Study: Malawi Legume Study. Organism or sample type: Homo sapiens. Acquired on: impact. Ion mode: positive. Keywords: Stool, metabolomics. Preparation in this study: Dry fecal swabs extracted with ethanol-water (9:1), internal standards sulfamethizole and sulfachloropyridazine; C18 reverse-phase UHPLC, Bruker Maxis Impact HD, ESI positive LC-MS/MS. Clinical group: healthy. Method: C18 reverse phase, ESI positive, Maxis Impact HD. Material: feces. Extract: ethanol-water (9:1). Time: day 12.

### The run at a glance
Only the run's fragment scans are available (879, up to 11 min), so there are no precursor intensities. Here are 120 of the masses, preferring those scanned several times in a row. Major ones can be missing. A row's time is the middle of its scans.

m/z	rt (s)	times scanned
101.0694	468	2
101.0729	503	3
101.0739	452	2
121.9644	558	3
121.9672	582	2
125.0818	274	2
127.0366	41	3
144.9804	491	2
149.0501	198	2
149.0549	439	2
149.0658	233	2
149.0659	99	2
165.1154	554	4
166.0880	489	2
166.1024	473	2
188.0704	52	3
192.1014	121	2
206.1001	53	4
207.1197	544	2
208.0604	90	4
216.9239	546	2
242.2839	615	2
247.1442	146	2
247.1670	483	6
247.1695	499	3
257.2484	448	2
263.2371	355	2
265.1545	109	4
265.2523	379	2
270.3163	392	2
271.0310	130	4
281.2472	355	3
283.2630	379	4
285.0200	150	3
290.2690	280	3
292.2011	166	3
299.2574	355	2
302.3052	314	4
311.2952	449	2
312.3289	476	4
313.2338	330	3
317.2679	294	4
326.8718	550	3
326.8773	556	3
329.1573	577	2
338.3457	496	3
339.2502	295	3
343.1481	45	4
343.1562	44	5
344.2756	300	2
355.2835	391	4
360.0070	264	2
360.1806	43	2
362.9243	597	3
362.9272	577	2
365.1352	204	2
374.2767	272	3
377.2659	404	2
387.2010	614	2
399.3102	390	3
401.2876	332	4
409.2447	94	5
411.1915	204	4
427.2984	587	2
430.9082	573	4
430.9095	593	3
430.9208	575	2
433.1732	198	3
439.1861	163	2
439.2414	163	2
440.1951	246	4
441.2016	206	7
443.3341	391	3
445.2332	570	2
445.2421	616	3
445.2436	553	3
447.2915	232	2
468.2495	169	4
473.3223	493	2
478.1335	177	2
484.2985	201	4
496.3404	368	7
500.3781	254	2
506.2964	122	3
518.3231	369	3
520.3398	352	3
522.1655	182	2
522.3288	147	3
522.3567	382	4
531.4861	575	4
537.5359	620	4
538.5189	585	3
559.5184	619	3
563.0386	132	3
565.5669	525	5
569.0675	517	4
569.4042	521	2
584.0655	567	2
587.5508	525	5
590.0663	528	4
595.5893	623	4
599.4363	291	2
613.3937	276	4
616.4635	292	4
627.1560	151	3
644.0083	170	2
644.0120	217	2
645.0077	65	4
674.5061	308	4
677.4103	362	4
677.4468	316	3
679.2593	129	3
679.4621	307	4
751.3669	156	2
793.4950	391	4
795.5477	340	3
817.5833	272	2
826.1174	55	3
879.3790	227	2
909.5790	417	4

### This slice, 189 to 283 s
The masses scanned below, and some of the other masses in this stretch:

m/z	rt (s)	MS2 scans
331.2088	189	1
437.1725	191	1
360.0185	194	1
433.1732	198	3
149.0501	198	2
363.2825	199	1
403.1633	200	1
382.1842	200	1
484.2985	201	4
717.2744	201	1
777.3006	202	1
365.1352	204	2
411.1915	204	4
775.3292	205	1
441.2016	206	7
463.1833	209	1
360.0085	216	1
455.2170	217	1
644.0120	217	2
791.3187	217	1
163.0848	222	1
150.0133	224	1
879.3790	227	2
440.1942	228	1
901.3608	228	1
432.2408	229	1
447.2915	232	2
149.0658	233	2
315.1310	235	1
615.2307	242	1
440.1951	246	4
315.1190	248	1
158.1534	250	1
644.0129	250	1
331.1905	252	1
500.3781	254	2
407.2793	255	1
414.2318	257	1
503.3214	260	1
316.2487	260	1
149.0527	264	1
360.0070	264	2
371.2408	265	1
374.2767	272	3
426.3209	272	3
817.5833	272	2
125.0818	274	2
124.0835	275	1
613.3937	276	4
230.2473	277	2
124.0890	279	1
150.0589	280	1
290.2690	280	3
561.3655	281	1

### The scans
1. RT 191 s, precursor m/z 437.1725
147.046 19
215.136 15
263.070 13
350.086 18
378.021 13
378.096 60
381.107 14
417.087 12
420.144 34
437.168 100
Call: Losses from the precursor: NH3 to 420.144. Best ion formula, uncertain: C24H25N2O6+. This scan alone may not settle the call.

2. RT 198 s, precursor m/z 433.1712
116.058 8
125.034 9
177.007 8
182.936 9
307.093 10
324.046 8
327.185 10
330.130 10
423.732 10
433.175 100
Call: Best ion formula, uncertain: C23H26N2NaO5+. Another ion of the same compound would help confirm this.

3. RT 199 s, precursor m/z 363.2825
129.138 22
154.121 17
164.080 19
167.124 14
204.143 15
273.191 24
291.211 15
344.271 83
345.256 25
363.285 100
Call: Fragments with one fitting formula: 129.138 C7H17N2+. Formula: undetermined. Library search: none.

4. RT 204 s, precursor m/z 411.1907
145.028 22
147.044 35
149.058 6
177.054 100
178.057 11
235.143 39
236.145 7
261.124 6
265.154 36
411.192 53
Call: Likely COc1cc(C=CC(=O)NCCCCNC(=O)C=Cc2ccc(O)cc2)ccc1O (C23H26N2O5, [M+H]+). (p = 0.72). Class: Cinnamic acids and derivatives.
Candidates for C23H26N2O5 [M+H]+, with the chance of each:
- 0.72 COc1cc(C=CC(=O)NCCCCNC(=O)C=Cc2ccc(O)cc2)ccc1O
- 0.04 Coumaroyl feruloylputrescine, COc1cc(C=CC(=O)N(CCCCN)C(=O)C=Cc2ccc(O)cc2)ccc1O
- 0.24 not listed

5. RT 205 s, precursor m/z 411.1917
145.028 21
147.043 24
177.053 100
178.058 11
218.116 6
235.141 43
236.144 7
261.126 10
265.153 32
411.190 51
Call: Peaks explained: 177.053 C10H9O3+, 147.043 C9H7O2+, 145.028 C9H5O2+. Likely COc1cc(C=CC(=O)NCCCCNC(=O)C=Cc2ccc(O)cc2)ccc1O (C23H26N2O5, [M+H]+). (p = 0.70). Class: Cinnamic acids and derivatives.
Candidates for C23H26N2O5 [M+H]+, with the chance of each:
- 0.70 COc1cc(C=CC(=O)NCCCCNC(=O)C=Cc2ccc(O)cc2)ccc1O
- 0.04 Coumaroyl feruloylputrescine, COc1cc(C=CC(=O)N(CCCCN)C(=O)C=Cc2ccc(O)cc2)ccc1O
- 0.26 not listed

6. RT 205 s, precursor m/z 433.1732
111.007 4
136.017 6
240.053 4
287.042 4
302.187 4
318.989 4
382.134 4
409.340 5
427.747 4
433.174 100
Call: Likely formula C23H26N2O5 ([M+Na]+, ion C23H26N2NaO5+). Another ion of the same compound would help confirm this. (p = 0.85)

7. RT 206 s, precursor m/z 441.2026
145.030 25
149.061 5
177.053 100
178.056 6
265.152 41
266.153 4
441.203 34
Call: [M+H]+ of C24H28N2O6: Diferuloyl putrescine, COc1cc(C=CC(=O)NCCCCNC(=O)C=Cc2ccc(O)c(OC)c2)ccc1O. Much of the strong signal is not assigned to this ion.

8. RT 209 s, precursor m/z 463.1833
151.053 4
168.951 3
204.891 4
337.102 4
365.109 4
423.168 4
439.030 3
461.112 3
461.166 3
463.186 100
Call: Comes out with scan 7, and the two masses fit one molecule, C24H28N2O6, as [M+H]+ there and [M+Na]+ here. So this ion is probably C24H28N2NaO6+.

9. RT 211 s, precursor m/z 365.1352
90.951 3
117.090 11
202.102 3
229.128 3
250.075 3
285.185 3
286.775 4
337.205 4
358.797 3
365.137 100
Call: The ion is C20H22NaO5+. Another ion of the same compound would help confirm this.

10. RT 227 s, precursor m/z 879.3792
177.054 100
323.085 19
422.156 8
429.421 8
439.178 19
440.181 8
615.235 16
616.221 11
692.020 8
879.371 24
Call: Best ion formula, uncertain: C48H55N4O12+. This scan alone may not settle the call. (p = 0.72)

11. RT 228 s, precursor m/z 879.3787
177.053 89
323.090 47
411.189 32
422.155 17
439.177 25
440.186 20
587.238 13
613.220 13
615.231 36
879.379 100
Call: Best ion formula, uncertain: C48H55N4O12+. This scan alone may not settle the call. (p = 0.72)

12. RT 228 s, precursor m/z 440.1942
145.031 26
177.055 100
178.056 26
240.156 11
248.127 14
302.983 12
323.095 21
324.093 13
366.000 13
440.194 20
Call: Best ion formula, uncertain: C21H30NO9+. This scan alone may not settle the call.

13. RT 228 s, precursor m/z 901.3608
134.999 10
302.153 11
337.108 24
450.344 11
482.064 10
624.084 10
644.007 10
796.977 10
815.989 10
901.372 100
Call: Best ion formula, uncertain: C48H54N4NaO12+. Another ion of the same compound would help confirm this. (p = 0.72)

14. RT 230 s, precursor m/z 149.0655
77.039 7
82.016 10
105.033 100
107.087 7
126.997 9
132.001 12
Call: Formula: undetermined. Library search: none.

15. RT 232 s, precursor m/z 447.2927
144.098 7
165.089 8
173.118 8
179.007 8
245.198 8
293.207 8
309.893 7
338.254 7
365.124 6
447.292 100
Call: Best ion formula, uncertain: C21H44NaO8+. Another ion of the same compound would help confirm this.

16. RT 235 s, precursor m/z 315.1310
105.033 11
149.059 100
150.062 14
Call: Best ion formula, uncertain: C15H20N2NaO4+. This scan alone may not settle the call. (p = 0.68)

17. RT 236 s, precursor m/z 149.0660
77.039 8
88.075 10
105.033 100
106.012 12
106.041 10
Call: Fragments with one fitting formula: 88.075 C4H10NO+. Formula: undetermined. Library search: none.

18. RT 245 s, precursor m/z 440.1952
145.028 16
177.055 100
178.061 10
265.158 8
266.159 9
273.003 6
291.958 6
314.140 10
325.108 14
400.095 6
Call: Best ion formula, uncertain: C21H30NO9+. This scan alone may not settle the call. (p = 0.64)

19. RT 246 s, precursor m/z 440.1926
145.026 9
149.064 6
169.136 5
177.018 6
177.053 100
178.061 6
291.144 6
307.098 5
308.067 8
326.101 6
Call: Best ion formula, uncertain: C21H30NO9+. This scan alone may not settle the call. (p = 0.73)

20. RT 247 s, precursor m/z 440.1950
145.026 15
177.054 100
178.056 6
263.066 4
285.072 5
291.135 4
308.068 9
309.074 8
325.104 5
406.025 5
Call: Best ion formula, uncertain: C21H30NO9+. This scan alone may not settle the call. (p = 0.66)

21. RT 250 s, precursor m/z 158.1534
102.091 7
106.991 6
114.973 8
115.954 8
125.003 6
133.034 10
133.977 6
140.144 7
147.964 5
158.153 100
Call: Losses from the precursor: C4H8 to 102.091. Best ion formula, uncertain: C9H20NO+. This scan alone may not settle the call.

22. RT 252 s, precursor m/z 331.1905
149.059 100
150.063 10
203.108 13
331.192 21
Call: Assigned product ions: 203.108 C13H15O2+, 149.059 C9H9O2+. Likely formula C20H26O4 ([M+H]+, ion C20H27O4+). (p = 0.77)

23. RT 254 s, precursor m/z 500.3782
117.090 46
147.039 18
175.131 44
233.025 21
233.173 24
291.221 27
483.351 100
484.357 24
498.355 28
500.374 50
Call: Losses from the precursor: NH3 to 483.351. Formula: undetermined. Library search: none.

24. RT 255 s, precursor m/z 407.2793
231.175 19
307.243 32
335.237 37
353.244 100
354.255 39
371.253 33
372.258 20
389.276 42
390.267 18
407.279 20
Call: Fragments: 335.237 C24H31O+, 307.243 C23H31+. The ion is C24H39O5+.

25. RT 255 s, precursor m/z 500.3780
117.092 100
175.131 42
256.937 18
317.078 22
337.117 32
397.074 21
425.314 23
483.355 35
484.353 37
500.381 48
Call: Best ion formula, uncertain: C24H54NO9+. Much of the strong signal is not assigned to this ion.

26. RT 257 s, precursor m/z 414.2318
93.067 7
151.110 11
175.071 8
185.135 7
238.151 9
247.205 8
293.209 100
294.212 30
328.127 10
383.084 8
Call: Assigned ions: 293.209 C18H29O3+, 247.205 C17H27O+, 185.135 C11H21S+. Best ion formula, uncertain: C21H36NO5S+. (p = 0.70)

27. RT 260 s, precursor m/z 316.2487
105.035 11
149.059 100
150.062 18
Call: Best ion formula, uncertain: C17H34NO4+. (p = 0.69)

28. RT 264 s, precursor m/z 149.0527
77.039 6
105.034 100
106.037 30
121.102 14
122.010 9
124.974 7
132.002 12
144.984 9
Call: Formula: undetermined. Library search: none.

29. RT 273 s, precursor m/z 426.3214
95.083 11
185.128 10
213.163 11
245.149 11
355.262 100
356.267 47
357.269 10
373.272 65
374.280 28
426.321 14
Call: Tentatively cholic acid, CC(CCC(=O)O)C1CCC2C3C(O)CC4CC(O)CCC4(C)C3CC(O)C12C or a related isomer (C24H40O5, [M+NH4]+). (p = 0.58). Class: Steroids and steroid derivatives.
Candidates for C24H40O5 [M+NH4]+, with the chance of each:
- 0.12 cholic acid, CC(CCC(=O)O)C1CCC2C3C(O)CC4CC(O)CCC4(C)C3CC(O)C12C
- 0.05 1,3,12-Trihydroxycholan-24-oic acid, CC(CCC(=O)O)C1CCC2C3CCC4CC(O)CC(O)C4(C)C3CC(O)C12C
- 0.04 1beta,3alpha,7alpha-Trihydroxy-5beta-cholan-24-oic Acid, CC(CCC(=O)O)C1CCC2C3C(O)CC4CC(O)CC(O)C4(C)C3CCC12C
- 0.03 CC(CCC(=O)O)C1C(O)CC2C3C(O)CC4CCCCC4(C)C3CC(O)C21C
- 0.76 not listed

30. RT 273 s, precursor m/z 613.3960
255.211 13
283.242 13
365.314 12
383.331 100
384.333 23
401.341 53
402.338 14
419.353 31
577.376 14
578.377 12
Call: Losses from the precursor: 2 H2O to 577.376. Fragment formulas: 577.376 C33H53O8+, 419.353 C27H47O3+, 401.341 C27H45O2+, 383.331 C27H43O+. Likely formula C33H56O10 ([M+H]+, ion C33H57O10+). (p = 0.73) Class: Steroids and steroid derivatives.

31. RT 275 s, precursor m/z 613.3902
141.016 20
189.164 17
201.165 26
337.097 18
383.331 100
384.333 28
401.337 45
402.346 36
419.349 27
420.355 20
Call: Best ion formula, uncertain: C33H57O10+. This scan alone may not settle the call.

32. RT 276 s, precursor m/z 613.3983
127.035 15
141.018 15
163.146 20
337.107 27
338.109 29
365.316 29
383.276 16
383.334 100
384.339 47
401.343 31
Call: Best ion formula, uncertain: C33H57O10+. This scan alone may not settle the call.

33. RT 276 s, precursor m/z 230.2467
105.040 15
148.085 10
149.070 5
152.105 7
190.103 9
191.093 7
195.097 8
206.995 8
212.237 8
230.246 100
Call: Losses from the precursor: H2O to 212.237. Best ion formula, uncertain: C14H32NO+. This scan alone may not settle the call.

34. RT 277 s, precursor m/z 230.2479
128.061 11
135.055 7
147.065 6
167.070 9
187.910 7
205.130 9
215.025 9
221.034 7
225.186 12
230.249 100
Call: Best ion formula, uncertain: C14H32NO+.

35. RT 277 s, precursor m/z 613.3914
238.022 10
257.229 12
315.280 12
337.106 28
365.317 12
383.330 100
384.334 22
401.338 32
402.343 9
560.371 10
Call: Best ion formula, uncertain: C33H57O10+. This scan alone may not settle the call.

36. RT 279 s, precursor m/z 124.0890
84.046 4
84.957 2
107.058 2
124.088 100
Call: Likely formula C6H9N3 ([M+H]+, ion C6H10N3+).

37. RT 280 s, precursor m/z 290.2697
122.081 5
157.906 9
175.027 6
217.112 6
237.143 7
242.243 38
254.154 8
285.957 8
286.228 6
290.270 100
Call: Best ion formula, uncertain: C16H36NO3+. This scan alone may not settle the call.

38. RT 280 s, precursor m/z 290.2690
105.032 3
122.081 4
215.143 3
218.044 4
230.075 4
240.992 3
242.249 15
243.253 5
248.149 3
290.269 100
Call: Fragment formulas: 242.249 C15H32NO+, 122.081 C4H12NO3+. Likely formula C16H35NO3 ([M+H]+, ion C16H36NO3+).

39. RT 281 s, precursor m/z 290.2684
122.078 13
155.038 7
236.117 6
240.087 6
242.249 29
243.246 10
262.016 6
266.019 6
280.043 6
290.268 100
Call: The ion is C16H36NO3+. This scan alone may not settle the call.

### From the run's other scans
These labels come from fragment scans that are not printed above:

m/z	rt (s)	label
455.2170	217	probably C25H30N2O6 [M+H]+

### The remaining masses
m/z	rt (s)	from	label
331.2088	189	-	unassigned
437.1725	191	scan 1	tentatively C24H25N2O6+
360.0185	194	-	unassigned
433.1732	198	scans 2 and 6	probably C23H26N2O5 [M+Na]+
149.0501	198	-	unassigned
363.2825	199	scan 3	unassigned
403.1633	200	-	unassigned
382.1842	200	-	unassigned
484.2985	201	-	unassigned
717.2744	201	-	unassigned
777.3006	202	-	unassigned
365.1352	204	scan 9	probably C20H22NaO5+
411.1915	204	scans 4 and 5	likely COc1cc(C=CC(=O)NCCCCNC(=O)C=Cc2ccc(O)cc2)ccc1O, C23H26N2O5 [M+H]+
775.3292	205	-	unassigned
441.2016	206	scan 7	likely Diferuloyl putrescine, C24H28N2O6 [M+H]+ (the spectrum may be mixed)
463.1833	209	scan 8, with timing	probably [M+Na]+ of the molecule that gives 441.2016 (likely Diferuloyl putrescine)
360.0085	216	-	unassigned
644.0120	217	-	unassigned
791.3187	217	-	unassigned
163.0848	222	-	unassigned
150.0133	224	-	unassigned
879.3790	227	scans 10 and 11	tentatively C48H55N4O12+
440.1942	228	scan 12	tentatively C21H30NO9+
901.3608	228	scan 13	tentatively C48H54N4NaO12+
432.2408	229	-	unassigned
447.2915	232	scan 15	tentatively C21H44NaO8+
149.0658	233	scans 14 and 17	unassigned
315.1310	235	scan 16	tentatively C15H20N2NaO4+
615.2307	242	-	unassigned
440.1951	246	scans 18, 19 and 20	tentatively C21H30NO9+
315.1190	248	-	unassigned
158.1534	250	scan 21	tentatively C9H20NO+
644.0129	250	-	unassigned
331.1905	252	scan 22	probably C20H26O4 [M+H]+
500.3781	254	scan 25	tentatively C24H54NO9+ (the spectrum may be mixed)
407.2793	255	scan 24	probably C24H39O5+
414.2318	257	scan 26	tentatively C21H36NO5S+
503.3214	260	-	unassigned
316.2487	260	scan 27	tentatively C17H34NO4+
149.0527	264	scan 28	unassigned
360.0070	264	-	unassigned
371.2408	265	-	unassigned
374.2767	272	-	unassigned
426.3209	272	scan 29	tentatively cholic acid or an isomer, C24H40O5 [M+NH4]+
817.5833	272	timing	probably [2M+H]+ of the molecule that gives 426.3209 (tentatively cholic acid or an isomer)
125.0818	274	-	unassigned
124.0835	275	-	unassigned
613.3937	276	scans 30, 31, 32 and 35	probably C33H56O10 [M+H]+
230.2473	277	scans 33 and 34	tentatively C14H32NO+
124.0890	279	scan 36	probably C6H9N3 [M+H]+
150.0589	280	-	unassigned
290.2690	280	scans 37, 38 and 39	probably C16H35NO3 [M+H]+
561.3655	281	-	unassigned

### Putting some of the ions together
- At 206 s, 2 masses probably come from one molecule, likely Diferuloyl putrescine (C24H28N2O6): 441.2016 [M+H]+ and 463.1833 [M+Na]+.
- At 272 s, 2 masses probably come from one molecule, tentatively cholic acid or an isomer (C24H40O5): 426.3209 [M+NH4]+ and 817.5833 [2M+H]+.